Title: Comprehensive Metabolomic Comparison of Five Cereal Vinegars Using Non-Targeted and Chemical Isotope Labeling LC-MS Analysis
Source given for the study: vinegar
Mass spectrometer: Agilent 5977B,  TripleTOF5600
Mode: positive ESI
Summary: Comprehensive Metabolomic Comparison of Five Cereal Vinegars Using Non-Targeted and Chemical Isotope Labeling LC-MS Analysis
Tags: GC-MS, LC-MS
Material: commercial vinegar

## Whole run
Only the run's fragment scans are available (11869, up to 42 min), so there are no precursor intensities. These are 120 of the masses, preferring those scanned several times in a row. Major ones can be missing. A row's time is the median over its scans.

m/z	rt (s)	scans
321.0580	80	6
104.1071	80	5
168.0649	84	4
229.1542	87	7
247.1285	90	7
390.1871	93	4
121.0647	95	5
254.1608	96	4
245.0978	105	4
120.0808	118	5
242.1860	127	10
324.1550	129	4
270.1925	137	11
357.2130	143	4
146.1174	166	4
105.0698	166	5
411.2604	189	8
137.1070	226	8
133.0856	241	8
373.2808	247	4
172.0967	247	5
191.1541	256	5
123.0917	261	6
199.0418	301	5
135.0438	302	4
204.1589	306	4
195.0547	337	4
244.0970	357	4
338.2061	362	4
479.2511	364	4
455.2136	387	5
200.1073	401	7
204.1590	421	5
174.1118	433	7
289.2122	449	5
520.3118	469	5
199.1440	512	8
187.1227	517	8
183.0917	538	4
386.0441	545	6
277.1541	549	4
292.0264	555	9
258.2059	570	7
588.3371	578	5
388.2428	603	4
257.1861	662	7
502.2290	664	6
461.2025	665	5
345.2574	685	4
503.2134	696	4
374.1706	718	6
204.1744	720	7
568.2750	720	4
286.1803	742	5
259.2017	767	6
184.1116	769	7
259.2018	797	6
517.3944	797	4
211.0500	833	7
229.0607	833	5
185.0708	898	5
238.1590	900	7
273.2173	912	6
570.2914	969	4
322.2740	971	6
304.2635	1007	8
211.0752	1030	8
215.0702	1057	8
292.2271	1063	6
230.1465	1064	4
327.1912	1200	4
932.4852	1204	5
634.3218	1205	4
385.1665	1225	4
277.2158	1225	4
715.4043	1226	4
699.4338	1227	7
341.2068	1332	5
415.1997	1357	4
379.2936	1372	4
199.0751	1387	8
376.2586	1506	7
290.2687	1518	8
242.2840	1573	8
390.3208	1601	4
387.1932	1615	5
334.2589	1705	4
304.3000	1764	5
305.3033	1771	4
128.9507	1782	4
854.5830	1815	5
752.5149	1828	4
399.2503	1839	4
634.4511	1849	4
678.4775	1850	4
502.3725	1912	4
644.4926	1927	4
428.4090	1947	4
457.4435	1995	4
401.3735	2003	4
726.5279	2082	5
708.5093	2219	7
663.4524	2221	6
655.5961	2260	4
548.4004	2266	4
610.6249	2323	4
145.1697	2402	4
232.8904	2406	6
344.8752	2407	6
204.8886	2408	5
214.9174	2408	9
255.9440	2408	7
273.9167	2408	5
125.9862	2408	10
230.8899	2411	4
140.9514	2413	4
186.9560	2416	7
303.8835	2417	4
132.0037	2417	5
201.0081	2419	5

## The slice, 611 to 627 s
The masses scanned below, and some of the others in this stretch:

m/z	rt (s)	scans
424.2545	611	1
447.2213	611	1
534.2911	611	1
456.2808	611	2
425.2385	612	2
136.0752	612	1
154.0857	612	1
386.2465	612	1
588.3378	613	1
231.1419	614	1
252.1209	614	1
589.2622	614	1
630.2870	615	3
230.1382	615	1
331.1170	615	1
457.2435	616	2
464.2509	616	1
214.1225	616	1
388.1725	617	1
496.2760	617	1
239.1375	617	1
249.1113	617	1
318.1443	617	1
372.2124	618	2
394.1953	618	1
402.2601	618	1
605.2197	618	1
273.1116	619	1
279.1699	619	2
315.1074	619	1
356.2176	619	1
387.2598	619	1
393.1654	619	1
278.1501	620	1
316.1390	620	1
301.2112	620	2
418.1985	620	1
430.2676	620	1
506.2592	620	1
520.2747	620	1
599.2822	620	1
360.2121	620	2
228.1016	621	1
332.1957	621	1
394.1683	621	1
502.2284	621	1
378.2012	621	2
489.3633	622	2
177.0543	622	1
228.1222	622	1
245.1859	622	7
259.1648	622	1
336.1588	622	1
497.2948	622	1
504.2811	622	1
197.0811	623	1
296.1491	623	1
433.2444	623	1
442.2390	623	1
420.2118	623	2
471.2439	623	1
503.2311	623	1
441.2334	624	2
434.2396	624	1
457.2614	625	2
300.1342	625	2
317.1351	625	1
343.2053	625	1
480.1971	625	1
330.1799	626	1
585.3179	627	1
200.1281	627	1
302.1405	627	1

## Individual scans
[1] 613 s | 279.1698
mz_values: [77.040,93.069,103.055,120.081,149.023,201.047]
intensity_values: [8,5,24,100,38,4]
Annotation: C15H23N2O3+; most likely C15H22N2O3 as [M+H]+. No structure assigned. Class: Carboxylic acids and derivatives.
Peaks: 93.069 C7H9+ (C8H14N2O3 lost) | 103.055 C8H7+ (C7H16N2O3 lost) | 120.081 C8H10N+ (C7H13NO3 lost) | 149.023 C8H5O3+ (C7H18N2 lost)
Possible structures for C15H22N2O3 [M+H]+ (probability): H-Leu-Phe-OH, CC(C)CC(N)C(=O)NC(Cc1ccccc1)C(=O)O 5% | H-Phe-Leu-OH, CC(C)CC(NC(=O)C(N)Cc1ccccc1)C(=O)O 5% | something else 90%

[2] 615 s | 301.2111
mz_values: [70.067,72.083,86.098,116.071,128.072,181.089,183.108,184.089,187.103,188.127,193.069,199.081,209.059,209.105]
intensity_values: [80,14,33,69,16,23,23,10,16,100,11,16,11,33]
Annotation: Tentative composition C15H29N2O4+. This scan alone may not settle the call.

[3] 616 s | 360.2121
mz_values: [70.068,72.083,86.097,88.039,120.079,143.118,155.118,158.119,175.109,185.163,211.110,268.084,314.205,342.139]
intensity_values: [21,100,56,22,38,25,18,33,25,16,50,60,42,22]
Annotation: Low-mass fragments fit 158.119 C8H16NO2+, 88.039 C3H6NO2+, 86.097 C5H12N+.

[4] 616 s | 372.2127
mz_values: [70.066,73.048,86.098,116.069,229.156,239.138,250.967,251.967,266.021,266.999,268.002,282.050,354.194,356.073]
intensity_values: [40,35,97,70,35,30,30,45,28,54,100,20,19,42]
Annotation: Tentative composition C17H30N3O6+. This scan alone may not settle the call. Much of the strong signal is not assigned to this ion.

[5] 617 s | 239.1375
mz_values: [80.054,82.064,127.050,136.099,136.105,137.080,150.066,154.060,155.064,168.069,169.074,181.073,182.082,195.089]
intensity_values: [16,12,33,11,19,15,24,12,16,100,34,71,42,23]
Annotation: Formula candidates: C12H19N2O3+, score 0.63. Top candidate: [M+H]+ of C12H18N2O3. Under C12H19N2O3+: fragments: 182.082 C9H12NO3+, 127.050 C5H7N2O2+, 82.064 C5H8N+.

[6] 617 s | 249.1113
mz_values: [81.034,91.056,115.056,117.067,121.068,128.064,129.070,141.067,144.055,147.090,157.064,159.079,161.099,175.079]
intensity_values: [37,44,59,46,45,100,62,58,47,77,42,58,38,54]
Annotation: Low-mass fragments fit 129.070 C10H9+, 81.034 C5H5O+.

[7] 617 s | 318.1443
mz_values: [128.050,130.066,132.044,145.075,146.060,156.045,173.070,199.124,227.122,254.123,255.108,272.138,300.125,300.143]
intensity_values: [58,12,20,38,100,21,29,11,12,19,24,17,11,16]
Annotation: C16H20N3O4+; most likely C16H19N3O4 as [M+H]+. No structure assigned.
Peaks: 128.050 C9H6N+ (C7H14N2O4 lost) | 130.066 C9H8N+ (C7H12N2O4 lost) | 132.044 C8H6NO+ (C8H14N2O3 lost) | 145.075 C9H9N2+ (C7H11NO4 lost) | 146.060 C9H8NO+ (C7H12N2O3 lost) | 156.045 C10H6NO+ (C6H14N2O3 lost) | 173.070 C10H9N2O+ (C6H11NO3 lost) | 199.124 C13H15N2+ (C3H5NO4 lost) | 272.138 C15H18N3O2+ (CH2O2 lost)

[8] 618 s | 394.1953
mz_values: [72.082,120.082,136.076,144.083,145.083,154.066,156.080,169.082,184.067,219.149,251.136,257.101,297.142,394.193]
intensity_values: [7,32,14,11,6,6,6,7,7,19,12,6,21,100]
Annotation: Tentative composition C17H29N3NaO6+. Another ion of the same compound would help confirm this.
Peaks: 72.082 C4H10N+ | 120.082 C8H10N+ | 136.076 C8H10NO+ | 154.066 C11H8N+ | 156.080 C11H10N+ | 219.149 C13H19N2O+ (C4H10NNaO5 lost) | 251.136 C11H20N2NaO3+ (C6H9NO3 lost) | 297.142 C12H22N2NaO5+ (C5H7NO lost) | 394.193 C17H29N3NaO6+ (precursor)

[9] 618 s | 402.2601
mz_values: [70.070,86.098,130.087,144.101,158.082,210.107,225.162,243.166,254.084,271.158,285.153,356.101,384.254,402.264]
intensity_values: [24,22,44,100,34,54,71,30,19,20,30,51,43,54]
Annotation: Low-mass fragments fit 130.087 C6H12NO2+, 86.098 C5H12N+.

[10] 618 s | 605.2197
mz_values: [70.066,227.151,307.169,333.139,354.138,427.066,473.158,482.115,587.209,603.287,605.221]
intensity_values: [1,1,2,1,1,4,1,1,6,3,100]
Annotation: Mass differences fit H2O to 587.209. Low-mass fragments fit 70.066 C4H8N+.

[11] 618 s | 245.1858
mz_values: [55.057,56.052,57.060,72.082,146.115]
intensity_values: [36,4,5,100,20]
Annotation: [M+H]+ of C12H24N2O3; a weak lead is CCOC(=O)C(NC(=O)C(N)C(C)C)C(C)C or something close to it. Class: Carboxylic acids and derivatives.
Peaks: 72.082 C4H10N+ (C8H15NO3 lost)

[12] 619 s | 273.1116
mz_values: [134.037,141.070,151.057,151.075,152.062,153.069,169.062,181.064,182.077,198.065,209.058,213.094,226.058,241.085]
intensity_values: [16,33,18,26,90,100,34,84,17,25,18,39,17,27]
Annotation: Mass differences fit CH4O to 241.085, C5H8O4 to 141.070. Low-mass fragments fit 141.070 C11H9+.

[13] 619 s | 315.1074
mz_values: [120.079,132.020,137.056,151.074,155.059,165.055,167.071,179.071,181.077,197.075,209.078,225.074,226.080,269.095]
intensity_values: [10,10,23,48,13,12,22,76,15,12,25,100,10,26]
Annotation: Tentative composition C14H19O8+.

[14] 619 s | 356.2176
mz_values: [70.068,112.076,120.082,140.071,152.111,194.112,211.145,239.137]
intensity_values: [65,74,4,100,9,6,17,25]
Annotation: C17H30N3O5+; most likely C17H29N3O5 as [M+H]+. No structure assigned.
Peaks: 112.076 C6H10NO+ | 140.071 C7H10NO2+ | 211.145 C11H19N2O2+ (C6H11NO3 lost)
Possible structures for C17H29N3O5 [M+H]+ (probability): CC(=O)N1CCCC1C(=O)NC(C(=O)NC(C(=O)O)C(C)C)C(C)C (in silico) 15% | something else 85%

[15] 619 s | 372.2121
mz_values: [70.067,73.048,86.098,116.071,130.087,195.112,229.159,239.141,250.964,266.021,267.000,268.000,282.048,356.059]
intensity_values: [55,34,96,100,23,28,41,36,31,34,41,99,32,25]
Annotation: C17H30N3O6+; most likely C17H29N3O6 as [M+H]+. No structure assigned.

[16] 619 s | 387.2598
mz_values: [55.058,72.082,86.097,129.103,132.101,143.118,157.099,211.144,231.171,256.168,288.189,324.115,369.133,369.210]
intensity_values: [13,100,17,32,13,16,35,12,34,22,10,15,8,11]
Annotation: Ion formula C18H35N4O5+; adduct and structure open. Another ion of the same compound would help confirm this.
Peaks: 86.097 C5H12N+ | 129.103 C6H13N2O+ | 132.101 C6H14NO2+ | 143.118 C7H15N2O+ | 157.099 C7H13N2O2+ | 211.144 C11H19N2O2+ (C7H16N2O3 lost) | 231.171 C11H23N2O3+ (C7H12N2O2 lost)

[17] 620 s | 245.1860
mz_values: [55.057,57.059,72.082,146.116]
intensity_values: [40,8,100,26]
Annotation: [M+H]+ of C12H24N2O3; a weak lead is CCOC(=O)C(NC(=O)C(N)C(C)C)C(C)C or something close to it. Class: Carboxylic acids and derivatives. This scan alone may not settle the call.
Peaks: 72.082 C4H10N+ (C8H15NO3 lost)

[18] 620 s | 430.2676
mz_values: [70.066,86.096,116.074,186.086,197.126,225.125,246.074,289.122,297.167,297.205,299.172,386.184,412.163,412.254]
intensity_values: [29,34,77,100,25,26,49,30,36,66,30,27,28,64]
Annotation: Low-mass fragments fit 86.096 C5H12N+, 70.066 C4H8N+.

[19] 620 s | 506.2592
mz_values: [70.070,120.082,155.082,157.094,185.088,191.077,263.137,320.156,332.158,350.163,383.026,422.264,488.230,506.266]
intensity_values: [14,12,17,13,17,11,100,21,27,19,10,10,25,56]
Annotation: Low-mass fragments fit 120.082 C8H10N+.

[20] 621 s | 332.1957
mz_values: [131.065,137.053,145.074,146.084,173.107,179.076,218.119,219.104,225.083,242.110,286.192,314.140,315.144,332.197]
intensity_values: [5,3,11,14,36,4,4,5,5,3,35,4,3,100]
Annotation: C18H26N3O3+; most likely C18H25N3O3 as [M+H]+. No structure assigned. Class: Carboxylic acids and derivatives.
Peaks: 173.107 C11H13N2+ (C7H13NO3 lost) | 218.119 C13H16NO2+ (C5H10N2O lost) | 286.192 C17H24N3O+ (CH2O2 lost) | 332.197 C18H26N3O3+ (precursor)
Possible structures for C18H25N3O3 [M+H]+ (probability): CCCc1nc2c(C)cc(C(=O)NC(C(=O)O)C(C)CC)cc2[nH]1 (in silico) 11% | CCCc1nc2c(C)cc(C(=O)NC(CC(C)C)C(=O)O)cc2[nH]1 (in silico) 8% | something else 81%

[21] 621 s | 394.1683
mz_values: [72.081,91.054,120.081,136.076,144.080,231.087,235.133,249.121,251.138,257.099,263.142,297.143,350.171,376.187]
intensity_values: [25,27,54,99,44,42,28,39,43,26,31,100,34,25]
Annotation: Low-mass fragments fit 144.080 C10H10N+, 120.081 C8H10N+, 72.081 C4H10N+.

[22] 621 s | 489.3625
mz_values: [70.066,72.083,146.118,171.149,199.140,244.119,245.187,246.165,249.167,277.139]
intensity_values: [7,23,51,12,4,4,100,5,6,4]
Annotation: Ion formula C24H49N4O6+; adduct and structure open. Class: Carboxylic acids and derivatives.
Peaks: 70.066 C4H8N+ | 146.118 C7H16NO2+ | 171.149 C9H19N2O+ | 244.119 C11H18NO5+ | 245.187 C12H25N2O3+ | 277.139 C11H21N2O6+

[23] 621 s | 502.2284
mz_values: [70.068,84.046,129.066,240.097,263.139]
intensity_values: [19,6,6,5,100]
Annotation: C24H32N5O7+; most likely C24H31N5O7 as [M+H]+. No structure assigned. Class: Polypeptides.
Peaks: 129.066 C5H9N2O2+ | 240.097 C10H14N3O4+ | 263.139 C14H19N2O3+
Possible structures for C24H31N5O7 [M+H]+ (probability): NC(=O)CCC(NC(=O)C1CCC(=O)N1)C(=O)N1CCCC1C(=O)NC(Cc1ccccc1)C(=O)O (in silico) 17% | something else 83%

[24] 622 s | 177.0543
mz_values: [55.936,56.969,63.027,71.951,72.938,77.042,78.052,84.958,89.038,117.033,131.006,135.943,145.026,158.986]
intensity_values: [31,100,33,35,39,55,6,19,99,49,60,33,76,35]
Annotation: C10H9O3+; most likely C10H8O3 as [M+H]+. No structure assigned. Much of the strong signal is not assigned to this ion.

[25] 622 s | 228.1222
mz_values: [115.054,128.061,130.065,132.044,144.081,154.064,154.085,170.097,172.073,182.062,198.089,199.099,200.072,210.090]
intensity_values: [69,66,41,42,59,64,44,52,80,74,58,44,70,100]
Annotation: Tentative composition C11H18NO4+. This scan alone may not settle the call.
Peaks: 115.054 C9H7+ | 130.065 C9H8N+ | 132.044 C8H6NO+ | 144.081 C10H10N+

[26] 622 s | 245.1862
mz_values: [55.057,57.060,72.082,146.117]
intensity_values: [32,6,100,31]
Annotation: Ion formula C12H25N2O3+; adduct and structure open. This scan alone may not settle the call. Much of the strong signal is not assigned to this ion.

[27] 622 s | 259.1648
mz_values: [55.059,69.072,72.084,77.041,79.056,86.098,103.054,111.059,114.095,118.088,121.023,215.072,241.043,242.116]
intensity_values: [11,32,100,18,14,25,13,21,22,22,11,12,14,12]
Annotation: Low-mass fragments fit 86.098 C5H12N+.

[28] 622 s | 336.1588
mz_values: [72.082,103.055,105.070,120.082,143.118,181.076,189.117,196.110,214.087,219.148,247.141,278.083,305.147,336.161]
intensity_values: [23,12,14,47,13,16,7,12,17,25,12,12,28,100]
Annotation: Low-mass fragments fit 120.082 C8H10N+, 105.070 C8H9+, 103.055 C8H7+, 72.082 C4H10N+.

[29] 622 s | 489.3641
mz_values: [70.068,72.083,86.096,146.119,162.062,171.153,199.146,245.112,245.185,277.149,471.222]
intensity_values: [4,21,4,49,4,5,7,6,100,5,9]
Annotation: Ion formula C24H49N4O6+; adduct and structure open. Class: Carboxylic acids and derivatives.
Peaks: 86.096 C5H12N+ | 245.112 C10H17N2O5+ | 245.185 C12H25N2O3+ | 277.149 C10H21N4O5+

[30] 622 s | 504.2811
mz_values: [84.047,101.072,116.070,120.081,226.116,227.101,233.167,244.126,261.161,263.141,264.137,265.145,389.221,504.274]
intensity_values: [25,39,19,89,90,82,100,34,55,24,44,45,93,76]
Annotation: Low-mass fragments fit 120.081 C8H10N+, 116.070 C5H10NO2+, 101.072 C4H9N2O+.

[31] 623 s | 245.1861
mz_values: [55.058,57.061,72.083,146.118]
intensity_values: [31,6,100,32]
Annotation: Ion formula C12H25N2O3+; adduct and structure open. This scan alone may not settle the call. Much of the strong signal is not assigned to this ion.

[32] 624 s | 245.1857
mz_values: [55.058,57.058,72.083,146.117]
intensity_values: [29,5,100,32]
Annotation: Ion formula C12H25N2O3+; adduct and structure open. This scan alone may not settle the call. Much of the strong signal is not assigned to this ion.

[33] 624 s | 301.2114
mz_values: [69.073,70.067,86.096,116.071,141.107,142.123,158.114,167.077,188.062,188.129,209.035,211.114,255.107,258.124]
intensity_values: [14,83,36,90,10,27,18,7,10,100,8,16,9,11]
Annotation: C15H29N2O4+; most likely C15H28N2O4 as [M+H]+. No structure assigned. Class: Carboxylic acids and derivatives.
Peaks: 86.096 C5H12N+ | 116.071 C5H10NO2+ (C10H19NO2 lost) | 142.123 C8H16NO+ (C7H13NO3 lost) | 188.129 C9H18NO3+ (C6H11NO lost)

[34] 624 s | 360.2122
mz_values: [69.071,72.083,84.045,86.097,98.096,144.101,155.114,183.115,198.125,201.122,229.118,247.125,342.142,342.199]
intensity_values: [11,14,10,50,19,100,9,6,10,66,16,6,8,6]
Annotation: C16H30N3O6+; most likely C16H29N3O6 as [M+H]+. No structure assigned.
Peaks: 69.071 C5H9+ | 84.045 C4H6NO+ | 86.097 C5H12N+ | 98.096 C6H12N+ | 144.101 C7H14NO2+ | 201.122 C9H17N2O3+ (C7H13NO3 lost) | 229.118 C10H17N2O4+ (C6H13NO2 lost)
Possible structures for C16H29N3O6 [M+H]+ (probability): Leu-Asp-Leu, CC(C)CC(N)C(=O)NC(CC(=O)O)C(=O)NC(CC(C)C)C(=O)O 20% | Ile-Asp-Ile, CCC(C)C(N)C(=O)NC(CC(=O)O)C(=O)NC(C(=O)O)C(C)CC 9% | Leu-Asp-Ile, CCC(C)C(NC(=O)C(CC(=O)O)NC(=O)C(N)CC(C)C)C(=O)O 8% | Ile-Asp-Leu, CCC(C)C(N)C(=O)NC(CC(=O)O)C(=O)NC(CC(C)C)C(=O)O 4% | something else 59%

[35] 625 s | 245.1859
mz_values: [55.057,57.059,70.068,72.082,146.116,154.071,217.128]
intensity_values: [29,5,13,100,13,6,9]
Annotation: [M+H]+ of C12H24N2O3; a weak lead is CCOC(=O)C(NC(=O)C(N)C(C)C)C(C)C or something close to it. Class: Carboxylic acids and derivatives.
Peaks: 72.082 C4H10N+ (C8H15NO3 lost) | 146.116 C7H16NO2+ (C5H9NO lost)

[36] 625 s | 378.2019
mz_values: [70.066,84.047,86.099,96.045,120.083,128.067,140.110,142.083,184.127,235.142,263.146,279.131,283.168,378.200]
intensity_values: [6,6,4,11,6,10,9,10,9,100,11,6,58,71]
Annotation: Tentative composition C19H28N3O5+. Class: Carboxylic acids and derivatives.
Peaks: 70.066 C4H8N+ | 96.045 C5H6NO+ | 378.200 C19H28N3O5+ (precursor)

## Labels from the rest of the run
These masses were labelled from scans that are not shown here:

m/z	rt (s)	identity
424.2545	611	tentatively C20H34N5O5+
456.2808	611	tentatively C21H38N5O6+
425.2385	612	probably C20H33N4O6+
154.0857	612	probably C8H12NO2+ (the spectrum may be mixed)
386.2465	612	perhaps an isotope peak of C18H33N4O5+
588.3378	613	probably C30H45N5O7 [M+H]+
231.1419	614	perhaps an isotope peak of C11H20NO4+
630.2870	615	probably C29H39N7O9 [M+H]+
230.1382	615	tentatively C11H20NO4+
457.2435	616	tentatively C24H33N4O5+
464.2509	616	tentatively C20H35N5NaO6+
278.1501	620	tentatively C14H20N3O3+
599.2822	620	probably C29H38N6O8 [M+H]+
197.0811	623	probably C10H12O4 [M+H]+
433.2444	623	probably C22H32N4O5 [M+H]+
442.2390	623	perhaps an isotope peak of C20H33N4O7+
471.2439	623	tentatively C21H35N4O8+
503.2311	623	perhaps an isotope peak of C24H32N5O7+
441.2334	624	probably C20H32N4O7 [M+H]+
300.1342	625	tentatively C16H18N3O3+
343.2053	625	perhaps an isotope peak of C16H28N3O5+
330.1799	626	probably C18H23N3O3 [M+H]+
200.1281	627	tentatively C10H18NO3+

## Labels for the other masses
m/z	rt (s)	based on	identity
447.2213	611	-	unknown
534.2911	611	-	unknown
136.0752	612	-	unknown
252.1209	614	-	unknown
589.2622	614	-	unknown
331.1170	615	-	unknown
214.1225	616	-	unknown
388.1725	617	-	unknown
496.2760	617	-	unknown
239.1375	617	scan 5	unknown
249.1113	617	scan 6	unknown
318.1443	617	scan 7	probably C16H19N3O4 [M+H]+
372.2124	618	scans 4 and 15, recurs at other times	probably C17H29N3O6 [M+H]+ (perhaps background, or a peak's tail)
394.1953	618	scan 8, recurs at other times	tentatively C17H29N3NaO6+ (perhaps background, or a peak's tail)
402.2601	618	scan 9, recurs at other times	unknown (perhaps background, or a peak's tail)
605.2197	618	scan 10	unknown
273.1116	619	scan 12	unknown
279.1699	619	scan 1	probably C15H22N2O3 [M+H]+
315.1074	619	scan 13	tentatively C14H19O8+
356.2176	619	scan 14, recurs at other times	probably C17H29N3O5 [M+H]+ (perhaps background, or a peak's tail)
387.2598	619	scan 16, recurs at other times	probably C18H35N4O5+ (perhaps background, or a peak's tail)
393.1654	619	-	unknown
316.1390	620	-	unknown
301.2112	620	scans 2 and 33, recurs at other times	probably C15H28N2O4 [M+H]+ (perhaps background, or a peak's tail)
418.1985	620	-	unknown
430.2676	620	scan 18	unknown
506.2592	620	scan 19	unknown
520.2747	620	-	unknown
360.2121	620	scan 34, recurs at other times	probably C16H29N3O6 [M+H]+ (perhaps background, or a peak's tail)
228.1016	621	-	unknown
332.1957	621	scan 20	probably C18H25N3O3 [M+H]+
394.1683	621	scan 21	unknown
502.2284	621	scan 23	probably C24H31N5O7 [M+H]+
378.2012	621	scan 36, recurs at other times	tentatively C19H28N3O5+ (perhaps background, or a peak's tail)
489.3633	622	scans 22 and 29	C24H49N4O6+
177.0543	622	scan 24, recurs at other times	probably C10H8O3 [M+H]+ (the spectrum may be mixed) (perhaps background, or a peak's tail)
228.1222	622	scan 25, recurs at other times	tentatively C11H18NO4+ (perhaps background, or a peak's tail)
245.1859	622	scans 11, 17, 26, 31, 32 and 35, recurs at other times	tentatively CCOC(=O)C(NC(=O)C(N)C(C)C)C(C)C or an isomer, C12H24N2O3 [M+H]+ (perhaps background, or a peak's tail)
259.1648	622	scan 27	unknown
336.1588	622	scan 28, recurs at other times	unknown (perhaps background, or a peak's tail)
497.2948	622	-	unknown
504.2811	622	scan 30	unknown
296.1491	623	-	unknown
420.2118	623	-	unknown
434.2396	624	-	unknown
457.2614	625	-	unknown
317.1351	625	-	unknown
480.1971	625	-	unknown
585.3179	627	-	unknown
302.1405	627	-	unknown